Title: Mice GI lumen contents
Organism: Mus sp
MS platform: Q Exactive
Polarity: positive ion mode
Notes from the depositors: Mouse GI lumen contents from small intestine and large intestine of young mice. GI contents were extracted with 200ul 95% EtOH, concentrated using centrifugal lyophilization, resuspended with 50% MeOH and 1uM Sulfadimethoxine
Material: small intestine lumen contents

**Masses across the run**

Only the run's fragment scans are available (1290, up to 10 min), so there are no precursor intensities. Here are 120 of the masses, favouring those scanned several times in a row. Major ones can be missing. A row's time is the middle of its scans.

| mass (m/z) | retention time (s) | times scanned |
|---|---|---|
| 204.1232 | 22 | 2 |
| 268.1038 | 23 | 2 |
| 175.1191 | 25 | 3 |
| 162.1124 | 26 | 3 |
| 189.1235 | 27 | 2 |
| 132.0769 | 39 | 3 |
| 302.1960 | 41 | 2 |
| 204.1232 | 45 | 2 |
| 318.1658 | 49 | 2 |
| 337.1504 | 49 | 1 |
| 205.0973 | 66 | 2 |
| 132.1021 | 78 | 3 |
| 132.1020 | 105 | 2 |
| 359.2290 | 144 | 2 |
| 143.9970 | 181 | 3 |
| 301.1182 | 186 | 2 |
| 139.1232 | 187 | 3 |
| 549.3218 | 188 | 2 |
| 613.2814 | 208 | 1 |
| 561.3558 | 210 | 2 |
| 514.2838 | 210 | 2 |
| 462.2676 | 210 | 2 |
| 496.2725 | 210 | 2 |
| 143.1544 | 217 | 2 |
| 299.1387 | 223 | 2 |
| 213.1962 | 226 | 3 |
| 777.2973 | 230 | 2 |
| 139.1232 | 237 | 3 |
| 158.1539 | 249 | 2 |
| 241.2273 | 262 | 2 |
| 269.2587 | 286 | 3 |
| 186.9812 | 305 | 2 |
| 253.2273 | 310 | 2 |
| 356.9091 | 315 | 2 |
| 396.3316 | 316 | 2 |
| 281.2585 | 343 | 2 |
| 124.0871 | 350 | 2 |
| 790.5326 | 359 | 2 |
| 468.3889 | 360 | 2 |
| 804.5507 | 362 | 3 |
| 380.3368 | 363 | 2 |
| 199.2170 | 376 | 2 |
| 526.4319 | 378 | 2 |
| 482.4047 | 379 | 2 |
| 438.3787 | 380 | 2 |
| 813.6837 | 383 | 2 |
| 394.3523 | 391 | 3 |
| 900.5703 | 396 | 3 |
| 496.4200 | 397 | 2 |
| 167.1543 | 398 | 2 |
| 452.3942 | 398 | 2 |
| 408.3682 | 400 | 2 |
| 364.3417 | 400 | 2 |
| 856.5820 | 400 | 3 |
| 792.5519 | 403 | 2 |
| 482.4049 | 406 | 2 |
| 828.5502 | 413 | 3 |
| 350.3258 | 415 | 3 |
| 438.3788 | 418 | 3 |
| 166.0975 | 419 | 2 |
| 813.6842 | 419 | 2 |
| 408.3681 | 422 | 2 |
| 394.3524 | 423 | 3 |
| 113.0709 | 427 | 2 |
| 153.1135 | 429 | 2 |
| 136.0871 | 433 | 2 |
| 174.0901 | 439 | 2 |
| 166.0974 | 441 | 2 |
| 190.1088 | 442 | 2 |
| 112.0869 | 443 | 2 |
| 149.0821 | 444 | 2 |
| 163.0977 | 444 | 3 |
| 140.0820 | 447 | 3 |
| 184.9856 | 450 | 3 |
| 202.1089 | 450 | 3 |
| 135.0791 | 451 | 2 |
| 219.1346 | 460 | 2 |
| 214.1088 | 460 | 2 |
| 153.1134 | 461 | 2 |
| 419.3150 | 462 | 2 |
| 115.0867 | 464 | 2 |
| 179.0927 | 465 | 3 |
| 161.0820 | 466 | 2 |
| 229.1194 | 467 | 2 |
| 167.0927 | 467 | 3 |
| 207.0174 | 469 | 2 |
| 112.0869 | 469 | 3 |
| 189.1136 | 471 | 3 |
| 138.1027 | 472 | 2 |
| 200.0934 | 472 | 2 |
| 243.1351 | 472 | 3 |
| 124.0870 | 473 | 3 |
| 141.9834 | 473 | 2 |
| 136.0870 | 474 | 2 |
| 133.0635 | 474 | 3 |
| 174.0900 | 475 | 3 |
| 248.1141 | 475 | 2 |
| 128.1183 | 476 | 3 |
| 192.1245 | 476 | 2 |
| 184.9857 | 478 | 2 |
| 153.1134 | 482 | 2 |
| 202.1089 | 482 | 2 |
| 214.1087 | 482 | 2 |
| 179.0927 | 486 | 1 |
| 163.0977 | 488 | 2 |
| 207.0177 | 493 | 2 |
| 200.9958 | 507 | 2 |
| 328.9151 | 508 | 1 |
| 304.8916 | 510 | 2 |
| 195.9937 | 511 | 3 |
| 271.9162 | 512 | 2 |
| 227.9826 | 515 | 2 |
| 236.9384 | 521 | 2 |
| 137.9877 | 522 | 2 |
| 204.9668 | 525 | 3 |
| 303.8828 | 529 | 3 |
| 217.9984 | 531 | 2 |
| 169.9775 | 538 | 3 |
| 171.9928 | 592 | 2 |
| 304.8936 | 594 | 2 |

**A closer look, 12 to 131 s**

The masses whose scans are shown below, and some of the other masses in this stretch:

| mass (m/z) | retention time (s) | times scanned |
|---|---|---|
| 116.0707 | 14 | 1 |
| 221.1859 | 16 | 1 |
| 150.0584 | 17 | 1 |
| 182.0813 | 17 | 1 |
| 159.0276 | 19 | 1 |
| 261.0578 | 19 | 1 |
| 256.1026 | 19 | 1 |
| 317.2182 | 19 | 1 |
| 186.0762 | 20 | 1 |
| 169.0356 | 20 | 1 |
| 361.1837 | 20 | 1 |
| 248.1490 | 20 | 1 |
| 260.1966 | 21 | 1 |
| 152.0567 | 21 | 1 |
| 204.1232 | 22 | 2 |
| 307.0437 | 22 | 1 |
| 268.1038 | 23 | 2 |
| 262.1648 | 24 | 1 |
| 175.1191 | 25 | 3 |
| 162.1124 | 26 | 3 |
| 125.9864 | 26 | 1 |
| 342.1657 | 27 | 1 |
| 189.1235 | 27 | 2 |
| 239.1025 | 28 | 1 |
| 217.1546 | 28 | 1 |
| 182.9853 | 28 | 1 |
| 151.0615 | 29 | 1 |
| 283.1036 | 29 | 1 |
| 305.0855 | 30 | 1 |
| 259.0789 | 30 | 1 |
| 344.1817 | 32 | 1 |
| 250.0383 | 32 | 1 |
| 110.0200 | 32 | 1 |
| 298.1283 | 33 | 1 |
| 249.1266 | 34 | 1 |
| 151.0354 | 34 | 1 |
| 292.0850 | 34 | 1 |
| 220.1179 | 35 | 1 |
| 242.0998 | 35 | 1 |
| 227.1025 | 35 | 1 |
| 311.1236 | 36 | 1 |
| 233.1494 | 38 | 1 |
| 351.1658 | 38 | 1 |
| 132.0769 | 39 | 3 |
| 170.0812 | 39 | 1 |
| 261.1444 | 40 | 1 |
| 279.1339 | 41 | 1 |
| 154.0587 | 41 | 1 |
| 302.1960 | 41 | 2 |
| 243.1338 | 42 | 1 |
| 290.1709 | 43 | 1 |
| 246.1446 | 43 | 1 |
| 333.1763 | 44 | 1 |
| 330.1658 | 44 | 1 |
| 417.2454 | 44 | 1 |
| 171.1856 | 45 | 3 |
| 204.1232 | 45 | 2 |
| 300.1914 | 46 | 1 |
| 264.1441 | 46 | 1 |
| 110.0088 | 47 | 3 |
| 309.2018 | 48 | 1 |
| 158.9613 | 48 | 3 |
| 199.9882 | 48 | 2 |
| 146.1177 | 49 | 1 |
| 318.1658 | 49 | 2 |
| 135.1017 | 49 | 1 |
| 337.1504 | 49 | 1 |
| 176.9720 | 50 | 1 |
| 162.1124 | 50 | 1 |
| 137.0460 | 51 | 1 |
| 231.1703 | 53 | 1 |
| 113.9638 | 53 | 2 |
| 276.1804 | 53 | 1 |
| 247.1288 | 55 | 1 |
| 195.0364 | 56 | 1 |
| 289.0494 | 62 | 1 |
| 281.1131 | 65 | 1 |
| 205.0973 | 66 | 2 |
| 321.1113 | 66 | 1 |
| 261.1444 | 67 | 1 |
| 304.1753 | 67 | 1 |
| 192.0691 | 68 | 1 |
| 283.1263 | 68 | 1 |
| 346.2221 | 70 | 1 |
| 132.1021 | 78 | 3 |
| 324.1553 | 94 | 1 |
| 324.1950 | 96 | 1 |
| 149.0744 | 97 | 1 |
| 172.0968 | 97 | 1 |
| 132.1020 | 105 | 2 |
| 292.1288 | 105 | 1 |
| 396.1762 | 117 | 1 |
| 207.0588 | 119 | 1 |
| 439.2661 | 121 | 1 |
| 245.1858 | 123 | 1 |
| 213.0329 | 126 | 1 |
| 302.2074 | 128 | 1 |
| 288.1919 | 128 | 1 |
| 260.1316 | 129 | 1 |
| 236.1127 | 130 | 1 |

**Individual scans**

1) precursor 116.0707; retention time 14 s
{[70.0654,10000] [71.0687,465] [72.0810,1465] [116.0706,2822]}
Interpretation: The ion is C5H10NO2+. (p = 1.00). Likely class: Carboxylic acids and derivatives. Possibly formed in the source.
Fragment ions: 116.0706 precursor; 72.0810 C4H10N+ loss of CO2; 70.0654 C4H8N+ loss of CH2O2

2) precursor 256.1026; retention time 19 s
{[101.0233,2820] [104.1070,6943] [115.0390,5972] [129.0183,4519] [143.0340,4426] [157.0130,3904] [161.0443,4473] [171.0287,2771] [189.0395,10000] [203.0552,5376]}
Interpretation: The ion is C8H18NO8+. (p = 0.99).
Fragment ions: 203.0552 C8H11O6+ loss of 2 H2O + NH3; 189.0395 C7H9O6+; 171.0287 C7H7O5+; 161.0443 C6H9O5+; 157.0130 C6H5O5+; 143.0340 C6H7O4+; 129.0183 C5H5O4+; 115.0390 C5H7O3+; 101.0233 C4H5O3+

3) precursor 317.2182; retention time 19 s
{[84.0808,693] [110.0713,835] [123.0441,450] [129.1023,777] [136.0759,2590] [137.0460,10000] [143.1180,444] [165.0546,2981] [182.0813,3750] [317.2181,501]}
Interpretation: C14H29N4O4+; most likely C14H28N4O4 as [M+H]+. No structure assigned. (p = 0.96). Likely class: Polypeptides.
Structure candidates for C14H28N4O4 [M+H]+, most likely first: 6% glycylisoleucyllysine, CCC(C)C(NC(=O)CN)C(=O)NC(CCCCN)C(=O)O; 3% leucylglycyllysine, CC(C)CC(N)C(=O)NCC(=O)NC(CCCCN)C(=O)O; 3% isoleucylglycyllysine, CCC(C)C(N)C(=O)NCC(=O)NC(CCCCN)C(=O)O; 88% something else
Fragment ions: 317.2181 precursor; 165.0546 C9H9O3+; 143.1180 C7H15N2O+; 137.0460 C5H5N4O+; 136.0759 C8H10NO+; 129.1023 C6H13N2O+; 123.0441 C7H7O2+; 110.0713 C5H8N3+; 84.0808 C5H10N+

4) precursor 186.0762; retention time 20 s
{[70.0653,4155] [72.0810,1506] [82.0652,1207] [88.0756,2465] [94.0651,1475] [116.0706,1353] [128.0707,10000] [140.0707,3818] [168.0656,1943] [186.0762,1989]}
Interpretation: C8H12NO4+; most likely C8H11NO4 as [M+H]+. No structure assigned. (p = 0.82).
Structure candidates for C8H11NO4 [M+H]+, most likely first: 10% 1-(2-oxopropanoyl)pyrrolidine-2-carboxylic acid, CC(=O)C(=O)N1CCCC1C(=O)O; 5% 3-hydroxy-2-(pent-4-ynoylamino)propanoic acid, C#CCCC(=O)NC(CO)C(=O)O; 85% something else
Fragment ions: 186.0762 precursor; 168.0656 C8H10NO3+ loss of H2O; 140.0707 C7H10NO2+ loss of CH2O2; 128.0707 C6H10NO2+ loss of C2H2O2; 116.0706 C5H10NO2+ loss of C3H2O2; 94.0651 C6H8N+ loss of C2H4O4; 88.0756 C4H10NO+ loss of C4H2O3; 82.0652 C5H8N+; 72.0810 C4H10N+; 70.0653 C4H8N+

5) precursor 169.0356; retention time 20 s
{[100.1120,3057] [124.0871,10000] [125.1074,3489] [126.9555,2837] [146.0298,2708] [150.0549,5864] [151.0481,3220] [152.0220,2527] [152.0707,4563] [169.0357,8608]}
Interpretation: Tentative composition C5H5N4O3+. This scan alone may not settle the call. Much of the strong signal is not assigned to this ion.

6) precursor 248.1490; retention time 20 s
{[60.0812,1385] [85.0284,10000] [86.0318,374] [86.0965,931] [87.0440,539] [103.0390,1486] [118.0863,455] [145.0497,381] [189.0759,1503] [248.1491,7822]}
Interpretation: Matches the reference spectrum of CAR 4:0;O: C11H21NO5, ion [M+H]+. Belongs to acylcarnitine.
Fragment ions: 248.1491 precursor; 189.0759 C8H13O5+ loss of C3H9N; 103.0390 C4H7O3+; 85.0284 C4H5O2+; 60.0812 C3H10N+

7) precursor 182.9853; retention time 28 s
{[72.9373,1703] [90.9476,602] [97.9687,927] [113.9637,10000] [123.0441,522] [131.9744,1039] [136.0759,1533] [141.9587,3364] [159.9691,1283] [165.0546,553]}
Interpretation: Reads as inorganic or metal-containing ion. (p = 0.80)

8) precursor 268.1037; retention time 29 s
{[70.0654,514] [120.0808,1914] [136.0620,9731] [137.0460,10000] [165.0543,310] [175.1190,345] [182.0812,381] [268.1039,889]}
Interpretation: Likely Adenosine, Nc1ncnc2c1ncn2C1OC(CO)C(O)C1O (C10H13N5O4, [M+H]+). (p = 0.76). Likely class: Purine nucleosides.
Structure candidates for C10H13N5O4 [M+H]+, most likely first: 76% Adenosine, Nc1ncnc2c1ncn2C1OC(CO)C(O)C1O; 24% something else
Fragment ions: 268.1039 precursor; 137.0460 C5H5N4O+; 136.0620 C5H6N5+ protonated adenine; 120.0808 C8H10N+; 70.0654 C4H8N+

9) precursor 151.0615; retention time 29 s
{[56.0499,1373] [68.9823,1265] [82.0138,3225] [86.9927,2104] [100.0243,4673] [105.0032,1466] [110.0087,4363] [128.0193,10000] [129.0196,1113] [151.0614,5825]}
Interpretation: The ion is C5H12NO2S+. The selected precursor is its M+1 isotope peak.

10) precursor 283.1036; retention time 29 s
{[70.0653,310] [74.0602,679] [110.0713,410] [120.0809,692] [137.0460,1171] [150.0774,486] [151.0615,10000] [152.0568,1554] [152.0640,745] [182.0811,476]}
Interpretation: C11H15N4O5+; most likely C11H14N4O5 as [M+H]+. No structure assigned. (p = 0.84).
Structure candidates for C11H14N4O5 [M+H]+, most likely first: 7% 6-O-methylinosine, COc1ncnc2c1ncn2C1OC(CO)C(O)C1O; 6% 1-Methylinosine, Cn1cnc2c(ncn2C2OC(CO)C(O)C2O)c1=O; 87% something else
Fragment ions: 182.0811 C9H12NO3+; 151.0615 C6H7N4O+; 137.0460 C5H5N4O+; 120.0809 C8H10N+; 110.0713 C5H8N3+; 74.0602 C3H8NO+

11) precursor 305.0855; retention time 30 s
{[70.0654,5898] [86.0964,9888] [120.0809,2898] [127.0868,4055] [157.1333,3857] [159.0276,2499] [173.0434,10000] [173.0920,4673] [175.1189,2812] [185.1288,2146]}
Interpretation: Appears at about the same time as scan 10, and together they fit one molecule, C11H14N4O5, as [M+H]+ there and [M+Na]+ here. That would make the ion C11H14N4NaO5+.
Fragment ions: 173.0920 C7H13N2O3+; 173.0434 C6H6N4NaO+; 159.0276 C5H4N4NaO+; 127.0868 C6H11N2O+; 120.0809 C8H10N+; 86.0964 C5H12N+; 70.0654 C4H8N+

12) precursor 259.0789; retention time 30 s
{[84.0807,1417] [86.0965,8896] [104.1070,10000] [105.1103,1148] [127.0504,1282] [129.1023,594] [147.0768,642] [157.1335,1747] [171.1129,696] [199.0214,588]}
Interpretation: By mass alone: 147.0768 C5H11N2O3+, 127.0504 C5H7N2O2+, 84.0807 C5H10N+.

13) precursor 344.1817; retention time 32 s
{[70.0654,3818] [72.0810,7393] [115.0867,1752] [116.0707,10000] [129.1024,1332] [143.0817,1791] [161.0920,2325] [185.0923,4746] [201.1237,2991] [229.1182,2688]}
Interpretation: Likely Glu-Val-Pro, CC(C)C(NC(=O)C(N)CCC(=O)O)C(=O)N1CCCC1C(=O)O or a close isomer (C15H25N3O6, [M+H]+). (p = 0.71).
Fragment ions: 229.1182 C10H17N2O4+; 201.1237 C9H17N2O3+; 185.0923 C8H13N2O3+; 161.0920 C6H13N2O3+; 143.0817 C6H11N2O2+; 129.1024 C6H13N2O+; 116.0707 C5H10NO2+; 115.0867 C5H11N2O+; 72.0810 C4H10N+; 70.0654 C4H8N+

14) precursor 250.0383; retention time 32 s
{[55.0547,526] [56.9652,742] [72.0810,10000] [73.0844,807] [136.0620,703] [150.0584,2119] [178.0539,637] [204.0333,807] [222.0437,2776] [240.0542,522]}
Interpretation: Likely calcium adduct ion: CaC10H12NO4+. This scan alone may not settle the call. (p = 0.92)

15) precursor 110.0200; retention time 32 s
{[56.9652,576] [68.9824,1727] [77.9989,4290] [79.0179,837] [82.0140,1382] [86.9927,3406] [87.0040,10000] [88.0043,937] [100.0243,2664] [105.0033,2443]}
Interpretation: Reads as inorganic or metal-containing ion. (p = 0.65)

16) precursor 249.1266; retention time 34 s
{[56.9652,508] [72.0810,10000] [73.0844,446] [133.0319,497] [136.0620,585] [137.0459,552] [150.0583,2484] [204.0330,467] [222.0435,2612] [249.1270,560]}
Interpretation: Likely CSCCC(NC(=O)C(N)C(C)C)C(=O)O or a close isomer (C10H20N2O3S, [M+H]+). (p = 0.73). Likely class: Carboxylic acids and derivatives.
Fragment ions: 249.1270 precursor; 150.0583 C5H12NO2S+ loss of C5H9NO; 133.0319 C5H9O2S+; 72.0810 C4H10N+

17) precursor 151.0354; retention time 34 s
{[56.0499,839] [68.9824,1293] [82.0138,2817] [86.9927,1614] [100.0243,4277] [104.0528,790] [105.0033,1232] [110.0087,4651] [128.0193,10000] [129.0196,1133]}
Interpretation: Likely magnesium adduct ion: MgC5H7N2O2+. This scan alone may not settle the call. (p = 0.77)

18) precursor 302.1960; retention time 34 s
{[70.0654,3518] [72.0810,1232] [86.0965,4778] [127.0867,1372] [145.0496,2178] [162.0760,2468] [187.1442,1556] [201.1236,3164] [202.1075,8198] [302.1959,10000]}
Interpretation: Tentative composition C15H28NO5+. (p = 0.61).
Structure candidates for C15H27NO5 [M+H]+, most likely first: 20% CC1(C)CC(O)CC(C)(C)N1CCOC(=O)CCC(=O)O; 9% CC1(C)CC(O)CC(C)(C)N1C(CCCC(=O)O)C(=O)O (in silico); 4% CC1(C)CC(O)CC(C)(C)N1CCOC(=O)CCOC=O; 67% something else
Fragment ions: 302.1959 precursor; 202.1075 C9H16NO4+; 162.0760 C6H12NO4+; 145.0496 C6H9O4+; 86.0965 C5H12N+; 72.0810 C4H10N+; 70.0654 C4H8N+

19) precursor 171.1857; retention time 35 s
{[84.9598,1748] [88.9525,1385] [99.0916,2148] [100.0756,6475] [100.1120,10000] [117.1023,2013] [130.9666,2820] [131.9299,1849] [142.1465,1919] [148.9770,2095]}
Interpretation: Tentative composition C10H23N2+. This scan alone may not settle the call. Much of the strong signal is not assigned to this ion.

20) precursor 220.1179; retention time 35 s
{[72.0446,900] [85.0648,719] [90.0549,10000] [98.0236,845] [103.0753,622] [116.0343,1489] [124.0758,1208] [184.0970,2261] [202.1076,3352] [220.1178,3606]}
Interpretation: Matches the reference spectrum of pantothenic acid. Formula C9H17NO5, ion [M+H]+, structure CC(C)(CO)C(O)C(=O)NCCC(=O)O. Compound class: Organic oxygen compounds > Organooxygen compounds.
Fragment ions: 220.1178 precursor; 202.1076 C9H16NO4+ loss of H2O; 184.0970 C9H14NO3+ loss of 2 H2O; 124.0758 C7H10NO+; 116.0343 C4H6NO3+; 103.0753 C5H11O2+; 98.0236 C4H4NO2+; 90.0549 C3H8NO2+; 85.0648 C5H9O+; 72.0446 C3H6NO+

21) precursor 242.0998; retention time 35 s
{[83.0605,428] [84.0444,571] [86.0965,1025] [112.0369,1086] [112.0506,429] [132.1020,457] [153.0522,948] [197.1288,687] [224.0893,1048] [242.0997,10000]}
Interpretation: Comes out with scan 20, and the two masses fit one molecule, C9H17NO5, as [M+H]+ there and [M+Na]+ here. Tentatively pantothenic acid, CC(C)(CO)C(O)C(=O)NCCC(=O)O (C9H17NO5, [M+Na]+). This scan alone may not settle the call. (p = 0.52).
Structure candidates for C9H17NO5 [M+Na]+, most likely first: 52% pantothenic acid, CC(C)(CO)C(O)C(=O)NCCC(=O)O; 4% 2-[(2,4-dihydroxy-3,3-dimethylbutanoyl)amino]propanoic acid, CC(NC(=O)C(O)C(C)(C)CO)C(=O)O; 44% something else
Fragment ions: 242.0997 precursor; 224.0893 C9H15NNaO4+ loss of H2O; 153.0522 C6H10NaO3+ loss of C3H7NO2; 132.1020 C6H14NO2+; 112.0369 C3H7NNaO2+; 86.0965 C5H12N+; 84.0444 C4H6NO+

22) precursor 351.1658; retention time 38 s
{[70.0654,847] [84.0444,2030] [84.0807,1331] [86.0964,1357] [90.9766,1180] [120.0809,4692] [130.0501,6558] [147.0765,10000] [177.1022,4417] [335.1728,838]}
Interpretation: Likely Gly-Phe-Gln, NCC(=O)NC(Cc1ccccc1)C(=O)NC(CCC(N)=O)C(=O)O or a close isomer (C16H22N4O5, [M+H]+). (p = 0.74). Likely class: Carboxylic acids and derivatives.
Fragment ions: 177.1022 C10H13N2O+; 147.0765 C5H11N2O3+; 130.0501 C5H8NO3+; 120.0809 C8H10N+; 86.0964 C5H12N+; 84.0807 C5H10N+; 84.0444 C4H6NO+; 70.0654 C4H8N+

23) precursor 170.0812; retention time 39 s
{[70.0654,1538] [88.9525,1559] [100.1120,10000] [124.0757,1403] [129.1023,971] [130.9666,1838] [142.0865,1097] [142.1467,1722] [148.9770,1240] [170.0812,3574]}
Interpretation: Tentative composition C8H12NO3+. The call may need more than this one scan. Much of the strong signal is not assigned to this ion.

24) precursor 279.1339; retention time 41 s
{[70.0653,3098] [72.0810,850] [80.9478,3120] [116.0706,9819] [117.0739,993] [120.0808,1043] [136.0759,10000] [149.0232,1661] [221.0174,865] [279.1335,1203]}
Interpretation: Likely tyrosyl-proline, NC(Cc1ccc(O)cc1)C(=O)N1CCCC1C(=O)O or a close isomer (C14H18N2O4, [M+H]+). (p = 0.76). Likely class: Carboxylic acids and derivatives.
Fragment ions: 279.1335 precursor; 149.0232 C8H5O3+; 136.0759 C8H10NO+; 120.0808 C8H10N+; 116.0706 C5H10NO2+; 72.0810 C4H10N+; 70.0653 C4H8N+

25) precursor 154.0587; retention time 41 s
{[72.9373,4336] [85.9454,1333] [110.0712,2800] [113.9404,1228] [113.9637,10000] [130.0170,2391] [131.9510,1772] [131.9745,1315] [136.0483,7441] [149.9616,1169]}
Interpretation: The ion is C4H9N3NaO2+. This ion alone may not settle the call. Much of the strong signal is not assigned to this ion.

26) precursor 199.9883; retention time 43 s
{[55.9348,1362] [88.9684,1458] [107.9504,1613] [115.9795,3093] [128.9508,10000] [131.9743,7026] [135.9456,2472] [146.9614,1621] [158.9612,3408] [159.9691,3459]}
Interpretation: Reads as inorganic or metal-containing ion. (p = 0.80)

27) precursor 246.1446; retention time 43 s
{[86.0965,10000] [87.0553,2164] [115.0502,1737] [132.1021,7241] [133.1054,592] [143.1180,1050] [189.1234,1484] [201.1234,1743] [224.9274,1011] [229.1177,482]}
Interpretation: Tentatively Gly-Gly-Leu, CC(C)CC(NC(=O)CNC(=O)CN)C(=O)O or a related isomer (C10H19N3O4, [M+H]+). (p = 0.59). Likely class: Carboxylic acids and derivatives.
Fragment ions: 229.1177 C10H17N2O4+ loss of NH3; 201.1234 C9H17N2O3+ loss of CH3NO; 189.1234 C8H17N2O3+ loss of C2H3NO; 143.1180 C7H15N2O+; 132.1021 C6H14NO2+; 115.0502 C4H7N2O2+; 87.0553 C3H7N2O+; 86.0965 C5H12N+

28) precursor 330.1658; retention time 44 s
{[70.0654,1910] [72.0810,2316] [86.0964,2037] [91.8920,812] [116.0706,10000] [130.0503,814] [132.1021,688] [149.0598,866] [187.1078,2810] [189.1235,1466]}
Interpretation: Tentatively Asp-Val-Pro, CC(C)C(NC(=O)C(N)CC(=O)O)C(=O)N1CCCC1C(=O)O or a related isomer (C14H23N3O6, [M+H]+). (p = 0.64). Likely class: Carboxylic acids and derivatives.
Fragment ions: 189.1235 C8H17N2O3+; 187.1078 C8H15N2O3+; 149.0598 C9H9O2+; 132.1021 C6H14NO2+; 130.0503 C5H8NO3+; 116.0706 C5H10NO2+; 86.0964 C5H12N+; 72.0810 C4H10N+; 70.0654 C4H8N+

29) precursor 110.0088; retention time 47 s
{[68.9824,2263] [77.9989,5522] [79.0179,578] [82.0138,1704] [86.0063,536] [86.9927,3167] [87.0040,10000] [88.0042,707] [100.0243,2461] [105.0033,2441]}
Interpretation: Likely magnesium adduct ion: MgC3H4NO2+. (p = 0.96)

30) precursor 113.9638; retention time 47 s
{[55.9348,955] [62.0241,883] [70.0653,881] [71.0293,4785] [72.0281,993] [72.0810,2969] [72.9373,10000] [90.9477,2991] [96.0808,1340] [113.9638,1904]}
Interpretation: Likely iron adduct ion: FeC2H4NO+. (p = 0.97)

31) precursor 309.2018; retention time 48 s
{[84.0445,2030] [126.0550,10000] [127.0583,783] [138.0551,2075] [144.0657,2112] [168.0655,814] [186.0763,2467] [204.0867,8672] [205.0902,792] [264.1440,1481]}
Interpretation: Tentatively CCCC(C)OC1OC(CO)C(O)C(O)C1NC(C)=O or a related isomer (C13H25NO6, [M+NH4]+). (p = 0.52). Likely class: Organooxygen compounds.
Structure candidates for C13H25NO6 [M+NH4]+, most likely first: 24% CCCC(C)OC1OC(CO)C(O)C(O)C1NC(C)=O; 17% CCCCCOC1OC(CO)C(O)C(O)C1NC(C)=O; 6% CC(=O)NC1C(OCCC(C)C)OC(CO)C(O)C1O; 3% CCC(C)(C)OC1OC(CO)C(O)C(O)C1NC(C)=O; 50% something else
Fragment ions: 264.1440 C11H22NO6+ loss of C2H7N; 168.0655 C8H10NO3+; 144.0657 C6H10NO3+; 138.0551 C7H8NO2+; 126.0550 C6H8NO2+; 84.0445 C4H6NO+

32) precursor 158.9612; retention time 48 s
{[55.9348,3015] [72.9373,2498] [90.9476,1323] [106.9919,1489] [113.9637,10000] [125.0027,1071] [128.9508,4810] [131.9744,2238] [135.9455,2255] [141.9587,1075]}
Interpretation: Reads as inorganic or metal-containing ion. (p = 0.80)

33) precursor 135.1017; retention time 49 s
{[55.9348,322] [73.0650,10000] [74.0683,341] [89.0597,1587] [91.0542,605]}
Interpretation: Likely 2-(2-Ethoxyethoxy)ethanol, CCOCCOCCO (C6H14O3, [M+H]+). (p = 0.80). Likely class: Organooxygen compounds.
Structure candidates for C6H14O3 [M+H]+, most likely first: 80% 2-(2-Ethoxyethoxy)ethanol, CCOCCOCCO; 20% something else
Fragment ions: 89.0597 C4H9O2+ loss of C2H6O; 73.0650 C4H9O+ loss of C2H6O2

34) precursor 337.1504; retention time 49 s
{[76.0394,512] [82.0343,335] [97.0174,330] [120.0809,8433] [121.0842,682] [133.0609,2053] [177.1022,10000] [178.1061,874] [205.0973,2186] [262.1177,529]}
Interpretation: Tentatively NCC(=O)NC(Cc1ccccc1)C(=O)NCC(=O)NCC(=O)O or a related isomer (C15H20N4O5, [M+H]+). (p = 0.68). Likely class: Polypeptides.
Fragment ions: 262.1177 C13H16N3O3+ loss of C2H5NO2; 205.0973 C11H13N2O2+; 177.1022 C10H13N2O+; 133.0609 C4H9N2O3+; 120.0809 C8H10N+; 76.0394 C2H6NO2+

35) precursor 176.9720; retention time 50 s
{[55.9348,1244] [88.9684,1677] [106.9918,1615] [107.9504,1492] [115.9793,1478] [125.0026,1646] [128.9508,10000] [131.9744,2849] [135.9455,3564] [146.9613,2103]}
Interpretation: Reads as inorganic or metal-containing ion. (p = 0.80)

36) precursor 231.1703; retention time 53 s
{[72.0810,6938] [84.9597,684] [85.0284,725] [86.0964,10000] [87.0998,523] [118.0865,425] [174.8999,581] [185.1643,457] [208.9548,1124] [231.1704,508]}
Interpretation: C11H23N2O3+; most likely C11H22N2O3 as [M+H]+. No structure assigned. (p = 0.96). Likely class: Carboxylic acids and derivatives.
Structure candidates for C11H22N2O3 [M+H]+, most likely first: 18% Valylleucine, CC(C)CC(NC(=O)C(N)C(C)C)C(=O)O; 8% ValylIsoleucine, CCC(C)C(NC(=O)C(N)C(C)C)C(=O)O; 74% something else
Fragment ions: 231.1704 precursor; 185.1643 C10H21N2O+ loss of CH2O2; 118.0865 C5H12NO2+; 86.0964 C5H12N+; 85.0284 C4H5O2+; 72.0810 C4H10N+

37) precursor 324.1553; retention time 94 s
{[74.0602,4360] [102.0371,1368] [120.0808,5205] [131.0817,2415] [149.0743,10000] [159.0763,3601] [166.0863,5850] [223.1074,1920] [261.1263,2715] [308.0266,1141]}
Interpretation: The ion is C15H22N3O5+. (p = 0.98). Likely class: Polypeptides. This scan alone may not settle the call.
Fragment ions: 223.1074 C11H15N2O3+; 166.0863 C9H12NO2+; 159.0763 C6H11N2O3+; 131.0817 C5H11N2O2+; 120.0808 C8H10N+; 74.0602 C3H8NO+

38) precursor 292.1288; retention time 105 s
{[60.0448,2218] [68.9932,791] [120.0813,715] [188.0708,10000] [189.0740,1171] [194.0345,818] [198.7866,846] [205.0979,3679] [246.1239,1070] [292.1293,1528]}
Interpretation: Likely NC(CO)C(=O)NC(Cc1c[nH]c2ccccc12)C(=O)O or a close isomer (C14H17N3O4, [M+H]+). (p = 0.71). Likely class: Carboxylic acids and derivatives.
Fragment ions: 292.1293 precursor; 246.1239 C13H16N3O2+ loss of CH2O2; 205.0979 C11H13N2O2+ loss of C3H5NO2; 188.0708 C11H10NO2+; 120.0813 C8H10N+; 60.0448 C2H6NO+

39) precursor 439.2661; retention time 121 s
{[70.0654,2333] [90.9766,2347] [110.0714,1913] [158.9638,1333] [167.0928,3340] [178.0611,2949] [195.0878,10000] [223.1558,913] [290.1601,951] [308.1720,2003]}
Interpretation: C20H35N6O5+; most likely C20H34N6O5 as [M+H]+. No structure assigned. (p = 0.92). Likely class: Polypeptides. This scan alone may not settle the call.
Fragment ions: 308.1720 C14H22N5O3+; 223.1558 C11H19N4O+; 195.0878 C8H11N4O2+; 178.0611 C8H8N3O2+; 167.0928 C7H11N4O+; 110.0714 C5H8N3+; 70.0654 C4H8N+

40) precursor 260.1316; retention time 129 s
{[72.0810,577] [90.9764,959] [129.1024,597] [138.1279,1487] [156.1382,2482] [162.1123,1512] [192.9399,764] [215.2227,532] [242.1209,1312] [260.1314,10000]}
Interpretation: Precursor loses H2O to 242.1209. Ranked ion formulas (unconfirmed): C12H22NO3S+, score 0.70. The first would be C12H21NO3S as [M+H]+. Under C12H22NO3S+: fragments: 242.1209 C12H20NO2S+, 162.1123 C7H16NO3+, 156.1382 C9H18NO+, 138.1279 C9H16N+, 72.0810 C4H10N+.

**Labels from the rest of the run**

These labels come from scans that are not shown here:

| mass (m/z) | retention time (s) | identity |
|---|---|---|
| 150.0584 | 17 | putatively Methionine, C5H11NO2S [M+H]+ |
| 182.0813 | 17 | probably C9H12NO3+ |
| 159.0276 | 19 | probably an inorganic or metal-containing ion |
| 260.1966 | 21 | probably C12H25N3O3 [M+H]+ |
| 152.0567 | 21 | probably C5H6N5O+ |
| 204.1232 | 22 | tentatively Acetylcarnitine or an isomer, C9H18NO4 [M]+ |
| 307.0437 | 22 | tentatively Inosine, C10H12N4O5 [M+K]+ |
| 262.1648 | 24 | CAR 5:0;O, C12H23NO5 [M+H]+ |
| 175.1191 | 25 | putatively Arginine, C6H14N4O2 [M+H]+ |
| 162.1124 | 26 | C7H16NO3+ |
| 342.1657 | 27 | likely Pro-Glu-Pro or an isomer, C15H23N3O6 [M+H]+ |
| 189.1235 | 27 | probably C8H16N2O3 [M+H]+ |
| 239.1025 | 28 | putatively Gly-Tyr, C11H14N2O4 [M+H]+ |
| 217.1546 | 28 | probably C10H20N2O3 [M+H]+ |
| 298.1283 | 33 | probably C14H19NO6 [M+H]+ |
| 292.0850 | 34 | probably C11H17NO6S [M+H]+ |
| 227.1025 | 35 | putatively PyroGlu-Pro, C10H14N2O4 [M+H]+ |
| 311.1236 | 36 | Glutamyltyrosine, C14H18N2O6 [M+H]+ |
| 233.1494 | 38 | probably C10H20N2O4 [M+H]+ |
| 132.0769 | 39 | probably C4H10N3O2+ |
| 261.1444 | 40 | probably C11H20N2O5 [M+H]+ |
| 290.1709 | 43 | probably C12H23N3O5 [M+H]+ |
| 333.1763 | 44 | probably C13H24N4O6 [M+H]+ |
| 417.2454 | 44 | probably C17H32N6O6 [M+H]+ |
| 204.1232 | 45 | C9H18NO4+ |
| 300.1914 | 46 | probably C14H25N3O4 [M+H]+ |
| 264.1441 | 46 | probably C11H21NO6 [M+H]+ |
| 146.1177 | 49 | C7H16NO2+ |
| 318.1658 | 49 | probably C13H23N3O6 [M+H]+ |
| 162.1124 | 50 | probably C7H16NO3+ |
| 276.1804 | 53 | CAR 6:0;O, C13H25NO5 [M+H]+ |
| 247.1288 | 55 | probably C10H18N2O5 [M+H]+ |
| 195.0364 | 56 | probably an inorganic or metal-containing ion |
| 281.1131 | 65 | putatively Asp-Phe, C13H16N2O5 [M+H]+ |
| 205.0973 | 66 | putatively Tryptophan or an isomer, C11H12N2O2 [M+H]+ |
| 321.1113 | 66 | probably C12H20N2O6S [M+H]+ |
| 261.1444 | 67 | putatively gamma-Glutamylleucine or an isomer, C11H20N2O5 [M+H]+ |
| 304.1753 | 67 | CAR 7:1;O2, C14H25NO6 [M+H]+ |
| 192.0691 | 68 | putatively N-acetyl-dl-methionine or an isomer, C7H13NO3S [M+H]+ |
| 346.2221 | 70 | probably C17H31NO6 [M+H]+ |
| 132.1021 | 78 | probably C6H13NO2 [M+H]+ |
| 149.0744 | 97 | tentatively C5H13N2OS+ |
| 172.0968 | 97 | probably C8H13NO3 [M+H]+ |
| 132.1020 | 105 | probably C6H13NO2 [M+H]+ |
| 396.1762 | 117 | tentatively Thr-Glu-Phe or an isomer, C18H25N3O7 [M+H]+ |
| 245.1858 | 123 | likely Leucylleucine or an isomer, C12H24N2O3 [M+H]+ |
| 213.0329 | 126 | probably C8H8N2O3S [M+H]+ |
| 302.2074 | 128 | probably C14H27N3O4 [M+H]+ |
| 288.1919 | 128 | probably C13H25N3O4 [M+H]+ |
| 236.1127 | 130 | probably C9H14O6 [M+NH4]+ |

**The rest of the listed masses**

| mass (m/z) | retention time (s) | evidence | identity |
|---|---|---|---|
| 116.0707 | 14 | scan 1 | C5H10NO2+ |
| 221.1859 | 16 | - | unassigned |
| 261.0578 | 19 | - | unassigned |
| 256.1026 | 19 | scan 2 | C8H18NO8+ |
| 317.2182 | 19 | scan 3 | probably C14H28N4O4 [M+H]+ |
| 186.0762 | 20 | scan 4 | probably C8H11NO4 [M+H]+ |
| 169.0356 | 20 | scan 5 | tentatively C5H5N4O3+ (the spectrum may be mixed) |
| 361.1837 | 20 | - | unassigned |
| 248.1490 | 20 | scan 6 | putatively CAR 4:0;O, C11H21NO5 [M+H]+ |
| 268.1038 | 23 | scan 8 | likely Adenosine, C10H13N5O4 [M+H]+ |
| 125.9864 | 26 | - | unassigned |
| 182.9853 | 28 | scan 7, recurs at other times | probably an inorganic or metal-containing ion (perhaps background, or a peak's tail) |
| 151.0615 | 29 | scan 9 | perhaps an isotope peak of C5H12NO2S+ |
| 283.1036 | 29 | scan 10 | probably C11H14N4O5 [M+H]+ |
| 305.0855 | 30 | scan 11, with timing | probably [M+Na]+ of the molecule that gives 283.1036 (C11H14N4O5) |
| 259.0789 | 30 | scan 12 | unassigned |
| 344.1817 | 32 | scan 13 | likely Glu-Val-Pro or an isomer, C15H25N3O6 [M+H]+ |
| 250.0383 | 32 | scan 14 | probably a calcium adduct ion |
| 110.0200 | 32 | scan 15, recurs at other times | probably an inorganic or metal-containing ion (perhaps background, or a peak's tail) |
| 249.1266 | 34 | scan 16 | likely CSCCC(NC(=O)C(N)C(C)C)C(=O)O or an isomer, C10H20N2O3S [M+H]+ |
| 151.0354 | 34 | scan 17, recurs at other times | probably a magnesium adduct ion (perhaps background, or a peak's tail) |
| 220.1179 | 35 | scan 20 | putatively pantothenic acid, C9H17NO5 [M+H]+ |
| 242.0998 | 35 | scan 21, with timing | probably [M+Na]+ of the molecule that gives 220.1179 (putatively pantothenic acid) |
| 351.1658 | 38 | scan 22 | likely Gly-Phe-Gln or an isomer, C16H22N4O5 [M+H]+ |
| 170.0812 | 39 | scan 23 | tentatively C8H12NO3+ (the spectrum may be mixed) |
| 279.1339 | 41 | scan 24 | likely tyrosyl-proline or an isomer, C14H18N2O4 [M+H]+ |
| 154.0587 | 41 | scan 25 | probably C4H9N3NaO2+ (the spectrum may be mixed) |
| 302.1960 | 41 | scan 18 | tentatively C15H28NO5+ |
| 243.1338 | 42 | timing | probably [M+H-H2O]+ of the molecule that gives 261.1444 (C11H20N2O5) |
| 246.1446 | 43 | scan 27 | tentatively Gly-Gly-Leu or an isomer, C10H19N3O4 [M+H]+ |
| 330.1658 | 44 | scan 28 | tentatively Asp-Val-Pro or an isomer, C14H23N3O6 [M+H]+ |
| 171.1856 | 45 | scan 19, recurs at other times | tentatively C10H23N2+ (the spectrum may be mixed) (perhaps background, or a peak's tail) |
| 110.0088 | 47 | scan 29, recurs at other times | probably a magnesium adduct ion (perhaps background, or a peak's tail) |
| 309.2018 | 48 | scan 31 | tentatively CCCC(C)OC1OC(CO)C(O)C(O)C1NC(C)=O or an isomer, C13H25NO6 [M+NH4]+ |
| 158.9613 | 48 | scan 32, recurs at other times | probably an inorganic or metal-containing ion (perhaps background, or a peak's tail) |
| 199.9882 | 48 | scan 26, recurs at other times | probably an inorganic or metal-containing ion (perhaps background, or a peak's tail) |
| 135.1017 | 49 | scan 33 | likely 2-(2-Ethoxyethoxy)ethanol, C6H14O3 [M+H]+, usually a lab contaminant |
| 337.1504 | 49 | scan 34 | tentatively NCC(=O)NC(Cc1ccccc1)C(=O)NCC(=O)NCC(=O)O or an isomer, C15H20N4O5 [M+H]+ |
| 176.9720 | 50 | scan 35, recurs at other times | probably an inorganic or metal-containing ion (perhaps background, or a peak's tail) |
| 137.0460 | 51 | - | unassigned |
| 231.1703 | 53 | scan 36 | probably C11H22N2O3 [M+H]+ |
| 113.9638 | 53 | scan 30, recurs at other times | probably an iron adduct ion (perhaps background, or a peak's tail) |
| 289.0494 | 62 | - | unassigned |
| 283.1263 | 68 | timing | probably [M+Na]+ of the molecule that gives 261.1444 (putatively gamma-Glutamylleucine or an isomer) |
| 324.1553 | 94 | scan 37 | probably C15H22N3O5+ |
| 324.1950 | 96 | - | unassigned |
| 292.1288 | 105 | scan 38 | likely NC(CO)C(=O)NC(Cc1c[nH]c2ccccc12)C(=O)O or an isomer, C14H17N3O4 [M+H]+ |
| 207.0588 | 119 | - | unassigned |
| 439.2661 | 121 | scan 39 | probably C20H34N6O5 [M+H]+ |
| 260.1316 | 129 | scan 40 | unassigned |

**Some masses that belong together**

- At 29 s, 2 masses probably come from one molecule, C11H14N4O5: 283.1036 [M+H]+ and 305.0855 [M+Na]+.
- At 35 s, 2 masses probably come from one molecule, putatively pantothenic acid (C9H17NO5): 220.1179 [M+H]+ and 242.0998 [M+Na]+.
- At 40 s, 2 masses probably come from one molecule, C11H20N2O5: 261.1444 [M+H]+ and 243.1338 [M+H-H2O]+.
- At 67 s, 2 masses probably come from one molecule, putatively gamma-Glutamylleucine or an isomer (C11H20N2O5): 261.1444 [M+H]+ and 283.1263 [M+Na]+.